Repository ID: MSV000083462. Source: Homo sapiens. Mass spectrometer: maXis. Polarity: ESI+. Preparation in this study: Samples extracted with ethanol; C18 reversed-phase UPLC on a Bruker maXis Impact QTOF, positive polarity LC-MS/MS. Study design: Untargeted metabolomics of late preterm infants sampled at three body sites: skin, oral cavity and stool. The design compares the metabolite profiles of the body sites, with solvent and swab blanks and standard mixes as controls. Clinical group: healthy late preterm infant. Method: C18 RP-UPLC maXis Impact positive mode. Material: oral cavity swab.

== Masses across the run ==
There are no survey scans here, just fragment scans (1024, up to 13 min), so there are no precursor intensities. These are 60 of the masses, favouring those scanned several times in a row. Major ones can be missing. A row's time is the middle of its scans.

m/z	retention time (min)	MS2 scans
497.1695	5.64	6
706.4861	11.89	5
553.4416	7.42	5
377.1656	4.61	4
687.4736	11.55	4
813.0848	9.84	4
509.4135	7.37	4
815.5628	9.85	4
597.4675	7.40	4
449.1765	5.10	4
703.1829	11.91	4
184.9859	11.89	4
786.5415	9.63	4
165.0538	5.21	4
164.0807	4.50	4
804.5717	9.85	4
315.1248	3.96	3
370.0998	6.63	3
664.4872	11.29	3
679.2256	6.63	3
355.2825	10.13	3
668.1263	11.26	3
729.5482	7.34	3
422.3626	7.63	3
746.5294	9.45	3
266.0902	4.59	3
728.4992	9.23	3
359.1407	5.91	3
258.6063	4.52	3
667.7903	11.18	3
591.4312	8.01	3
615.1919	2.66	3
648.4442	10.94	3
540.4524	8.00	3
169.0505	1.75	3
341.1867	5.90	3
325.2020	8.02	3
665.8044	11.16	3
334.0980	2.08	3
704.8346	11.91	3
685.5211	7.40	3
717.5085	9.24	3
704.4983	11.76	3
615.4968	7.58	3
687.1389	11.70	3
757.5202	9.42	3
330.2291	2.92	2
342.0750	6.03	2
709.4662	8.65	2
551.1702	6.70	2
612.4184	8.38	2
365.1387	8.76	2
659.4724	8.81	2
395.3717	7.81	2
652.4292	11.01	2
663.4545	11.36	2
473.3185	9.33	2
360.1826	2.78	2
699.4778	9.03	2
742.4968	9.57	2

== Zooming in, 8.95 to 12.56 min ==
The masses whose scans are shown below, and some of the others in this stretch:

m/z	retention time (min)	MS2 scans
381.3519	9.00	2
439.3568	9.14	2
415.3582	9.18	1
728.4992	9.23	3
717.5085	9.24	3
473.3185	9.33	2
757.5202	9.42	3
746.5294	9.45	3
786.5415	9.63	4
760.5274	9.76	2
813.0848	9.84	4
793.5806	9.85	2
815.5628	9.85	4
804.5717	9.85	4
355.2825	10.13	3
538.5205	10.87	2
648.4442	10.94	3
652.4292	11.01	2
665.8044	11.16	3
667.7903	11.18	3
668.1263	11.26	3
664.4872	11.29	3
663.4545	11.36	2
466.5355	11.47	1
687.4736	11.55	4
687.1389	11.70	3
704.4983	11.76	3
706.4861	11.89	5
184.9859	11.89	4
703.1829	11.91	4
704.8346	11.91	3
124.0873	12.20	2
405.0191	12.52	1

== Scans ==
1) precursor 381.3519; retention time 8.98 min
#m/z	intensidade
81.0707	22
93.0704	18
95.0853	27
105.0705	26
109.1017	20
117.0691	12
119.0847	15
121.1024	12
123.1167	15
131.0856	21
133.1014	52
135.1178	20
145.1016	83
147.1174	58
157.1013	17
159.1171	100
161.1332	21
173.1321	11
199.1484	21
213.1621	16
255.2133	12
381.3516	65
Composition C28H45+; not identified further. (p = 0.97).
Peak formulas, by exact mass:
  81.0707 C6H9+
  93.0704 C7H9+
  95.0853 C7H11+
  105.0705 C8H9+
  109.1017 C8H13+
  117.0691 C9H9+
  119.0847 C9H11+
  121.1024 C9H13+
  123.1167 C9H15+
  131.0856 C10H11+
  133.1014 C10H13+
  135.1178 C10H15+
  145.1016 C11H13+
  147.1174 C11H15+
  157.1013 C12H13+
  159.1171 C12H15+
  161.1332 C12H17+
  173.1321 C13H17+
  199.1484 C15H19+ (loss of C13H26)
  255.2133 C19H27+ (loss of C9H18)
  381.3516 C28H45+ precursor

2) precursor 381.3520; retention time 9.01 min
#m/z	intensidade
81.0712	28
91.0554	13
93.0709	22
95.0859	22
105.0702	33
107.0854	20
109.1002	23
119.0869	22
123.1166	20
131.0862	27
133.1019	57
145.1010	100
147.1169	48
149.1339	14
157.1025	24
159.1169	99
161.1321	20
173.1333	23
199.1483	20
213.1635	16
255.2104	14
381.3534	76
Composition C28H45+; not identified further. (p = 0.97).
Peak formulas, by exact mass:
  81.0712 C6H9+
  91.0554 C7H7+
  93.0709 C7H9+
  95.0859 C7H11+
  105.0702 C8H9+
  107.0854 C8H11+
  109.1002 C8H13+
  119.0869 C9H11+
  123.1166 C9H15+
  131.0862 C10H11+
  133.1019 C10H13+
  145.1010 C11H13+
  147.1169 C11H15+
  149.1339 C11H17+
  157.1025 C12H13+
  159.1169 C12H15+
  161.1321 C12H17+
  173.1333 C13H17+
  199.1483 C15H19+ (loss of C13H26)
  213.1635 C16H21+ (loss of C12H24)
  255.2104 C19H27+ (loss of C9H18)
  381.3534 C28H45+ precursor

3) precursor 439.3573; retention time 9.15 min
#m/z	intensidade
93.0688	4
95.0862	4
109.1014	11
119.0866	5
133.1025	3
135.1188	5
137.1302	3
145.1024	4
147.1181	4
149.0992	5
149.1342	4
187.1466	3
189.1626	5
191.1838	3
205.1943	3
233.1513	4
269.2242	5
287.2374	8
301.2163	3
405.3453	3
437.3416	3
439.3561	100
Composition C30H47O2+; not identified further. (p = 0.96).
Peak formulas, by exact mass:
  93.0688 C7H9+
  95.0862 C7H11+
  109.1014 C8H13+
  119.0866 C9H11+
  133.1025 C10H13+
  135.1188 C10H15+
  145.1024 C11H13+
  147.1181 C11H15+
  149.1342 C11H17+
  189.1626 C14H21+
  205.1943 C15H25+
  287.2374 C20H31O+ (loss of C10H16O)
  301.2163 C20H29O2+ (loss of C10H18)
  439.3561 C30H47O2+ precursor

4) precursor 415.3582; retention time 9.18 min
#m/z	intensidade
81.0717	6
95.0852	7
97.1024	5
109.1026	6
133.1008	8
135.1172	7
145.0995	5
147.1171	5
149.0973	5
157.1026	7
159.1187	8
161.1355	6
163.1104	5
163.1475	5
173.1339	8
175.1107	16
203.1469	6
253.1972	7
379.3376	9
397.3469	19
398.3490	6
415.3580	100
Composition C28H47O2+; not identified further. (p = 0.98).
Peak formulas, by exact mass:
  81.0717 C6H9+
  95.0852 C7H11+
  97.1024 C7H13+
  109.1026 C8H13+
  133.1008 C10H13+
  135.1172 C10H15+
  147.1171 C11H15+
  149.0973 C10H13O+
  157.1026 C12H13+
  159.1187 C12H15+
  163.1475 C12H19+
  173.1339 C13H17+
  175.1107 C12H15O+
  379.3376 C28H43+ (loss of 2 H2O)
  397.3469 C28H45O+ (loss of H2O)
  415.3580 C28H47O2+ precursor
Possible structures for C28H46O2 [M+H]+ (probability):
  CC(C)C(C)CC(O)C(C)C1CCC2C3=CC=C4CC(O)CCC4(C)C3CCC21C, p=4%
  CC(C)CCCC(C)C1CCC2C3C(O)C=C4CC(=O)CC(C)C4(C)C3CCC12C, p=3%
  24-methylenecholest-4-ene-3beta,6beta-diol, C=C(CCC(C)C1CCC2C3CC(O)C4=CC(O)CCC4(C)C3CCC12C)C(C)C, p=3%
  not listed, p=90%

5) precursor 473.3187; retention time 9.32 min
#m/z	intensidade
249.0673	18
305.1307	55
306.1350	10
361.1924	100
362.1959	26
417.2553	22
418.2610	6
Ion C29H46O3P+, likely [M+H]+ of C29H45O3P; structure open. (p = 0.94).
Peak formulas, by exact mass:
  249.0673 C13H14O3P+
  305.1307 C17H22O3P+ (loss of C12H24)
  361.1924 C21H30O3P+ (loss of C8H16)
  417.2553 C25H38O3P+ (loss of C4H8)
Possible structures for C29H45O3P [M+H]+ (probability):
  CC(C)(C)c1ccc(OP(C)(=O)Oc2ccc(C(C)(C)C)cc2C(C)(C)C)c(C(C)(C)C)c1, p=25%
  bis(2,4-ditert-butylphenyl) methyl phosphite, COP(Oc1ccc(C(C)(C)C)cc1C(C)(C)C)Oc1ccc(C(C)(C)C)cc1C(C)(C)C, p=14%
  Cc1cc(C(C)(C)C)c(OP(O)Oc2ccc(C(C)(C)C)cc2C(C)(C)C)c(C(C)(C)C)c1, p=11%
  not listed, p=50%

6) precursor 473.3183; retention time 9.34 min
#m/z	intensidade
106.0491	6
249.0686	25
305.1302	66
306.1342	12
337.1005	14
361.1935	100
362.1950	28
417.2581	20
Ion C29H46O3P+, likely [M+H]+ of C29H45O3P; structure open. (p = 0.94). Class: Benzene and substituted derivatives.
Peak formulas, by exact mass:
  305.1302 C17H22O3P+ (loss of C12H24)
  361.1935 C21H30O3P+ (loss of C8H16)
  417.2581 C25H38O3P+ (loss of C4H8)
Possible structures for C29H45O3P [M+H]+ (probability):
  CC(C)(C)c1ccc(OP(C)(=O)Oc2ccc(C(C)(C)C)cc2C(C)(C)C)c(C(C)(C)C)c1, p=25%
  bis(2,4-ditert-butylphenyl) methyl phosphite, COP(Oc1ccc(C(C)(C)C)cc1C(C)(C)C)Oc1ccc(C(C)(C)C)cc1C(C)(C)C, p=14%
  Cc1cc(C(C)(C)C)c(OP(O)Oc2ccc(C(C)(C)C)cc2C(C)(C)C)c(C(C)(C)C)c1, p=11%
  not listed, p=50%

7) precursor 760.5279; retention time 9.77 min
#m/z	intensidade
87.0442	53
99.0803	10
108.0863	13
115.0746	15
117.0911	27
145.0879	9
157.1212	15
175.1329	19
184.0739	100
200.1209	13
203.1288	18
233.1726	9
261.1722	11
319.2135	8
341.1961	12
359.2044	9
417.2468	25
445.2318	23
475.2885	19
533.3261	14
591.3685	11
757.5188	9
[M+H]+ of PC O-36:8, C44H74NO7P (rule-based lipid annotation).
Peak formulas, by exact mass:
  87.0442 C4H7O2+
  99.0803 C6H11O+
  115.0746 C6H11O2+
  117.0911 C6H13O2+
  145.0879 C7H13O3+
  175.1329 C9H19O3+
  184.0739 C5H15NO4P+
  203.1288 C10H19O4+
  475.2885 C24H44O7P+

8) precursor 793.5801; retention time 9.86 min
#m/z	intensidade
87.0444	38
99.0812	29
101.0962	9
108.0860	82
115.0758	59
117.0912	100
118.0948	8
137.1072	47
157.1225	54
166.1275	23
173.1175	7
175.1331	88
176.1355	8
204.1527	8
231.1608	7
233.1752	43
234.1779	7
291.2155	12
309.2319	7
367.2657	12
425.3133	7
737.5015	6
Best ion formula, uncertain: C46H82O8P+. Another ion of the same compound would help confirm this. (p = 0.57).
Peak formulas, by exact mass:
  87.0444 C4H7O2+
  99.0812 C6H11O+
  101.0962 C6H13O+
  115.0758 C6H11O2+
  117.0912 C6H13O2+
  157.1225 C9H17O2+
  173.1175 C9H17O3+
  175.1331 C9H19O3+
  231.1608 C12H23O4+
  233.1752 C12H25O4+

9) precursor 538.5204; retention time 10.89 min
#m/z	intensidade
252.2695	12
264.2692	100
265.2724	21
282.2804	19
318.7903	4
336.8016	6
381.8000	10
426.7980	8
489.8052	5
The fragments point to ceramide: Cer 18:1;O2/16:0, C34H67NO3, [M+H]+.
Peak formulas, by exact mass:
  252.2695 C17H34N+
  264.2692 C18H34N+
  282.2804 C18H36NO+

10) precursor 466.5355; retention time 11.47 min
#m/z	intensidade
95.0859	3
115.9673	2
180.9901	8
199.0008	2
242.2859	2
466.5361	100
Best ion formula, uncertain: C32H68N+. A better scan would help confirm this.

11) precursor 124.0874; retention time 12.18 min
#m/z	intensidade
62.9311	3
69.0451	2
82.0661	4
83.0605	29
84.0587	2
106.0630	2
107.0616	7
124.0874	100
Composition C6H10N3+; not identified further. (p = 1.00). Class: Diazines.
Peak formulas, by exact mass:
  69.0451 C3H5N2+ (loss of C3H5N)
  82.0661 C5H8N+ (loss of CH2N2)
  83.0605 C4H7N2+ (loss of C2H3N)
  107.0616 C6H7N2+ (loss of NH3)
  124.0874 C6H10N3+ precursor

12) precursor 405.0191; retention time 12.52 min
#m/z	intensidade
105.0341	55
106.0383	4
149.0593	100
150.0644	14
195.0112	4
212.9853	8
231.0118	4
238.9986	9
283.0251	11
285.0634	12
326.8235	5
Ranked ion formulas (unconfirmed): C12H13N4O8S2+, score 0.23. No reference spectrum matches.

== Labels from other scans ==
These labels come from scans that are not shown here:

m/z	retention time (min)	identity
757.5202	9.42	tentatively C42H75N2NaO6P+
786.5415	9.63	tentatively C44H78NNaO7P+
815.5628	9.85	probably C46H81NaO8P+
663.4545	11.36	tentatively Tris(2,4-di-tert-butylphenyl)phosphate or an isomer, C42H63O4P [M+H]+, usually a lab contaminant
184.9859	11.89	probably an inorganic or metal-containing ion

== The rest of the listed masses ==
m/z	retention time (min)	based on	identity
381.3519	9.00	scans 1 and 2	C28H45+
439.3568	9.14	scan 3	C30H47O2+
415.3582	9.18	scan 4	C28H47O2+
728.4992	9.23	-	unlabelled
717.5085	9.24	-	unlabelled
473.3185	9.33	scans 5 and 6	probably C29H45O3P [M+H]+
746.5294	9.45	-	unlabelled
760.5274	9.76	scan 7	PC O-36:8, C44H74NO7P [M+H]+
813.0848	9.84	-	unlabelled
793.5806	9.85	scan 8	tentatively C46H82O8P+
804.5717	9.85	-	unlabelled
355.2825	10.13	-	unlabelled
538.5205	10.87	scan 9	Cer 18:1;O2/16:0, C34H67NO3 [M+H]+
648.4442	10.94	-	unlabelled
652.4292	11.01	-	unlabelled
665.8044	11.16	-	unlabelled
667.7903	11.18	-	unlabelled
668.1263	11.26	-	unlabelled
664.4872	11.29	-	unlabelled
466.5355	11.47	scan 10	tentatively C32H68N+
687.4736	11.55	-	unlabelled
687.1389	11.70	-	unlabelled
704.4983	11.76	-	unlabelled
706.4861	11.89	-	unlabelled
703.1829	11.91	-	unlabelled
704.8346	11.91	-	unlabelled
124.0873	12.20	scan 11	C6H10N3+
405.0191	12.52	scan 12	unlabelled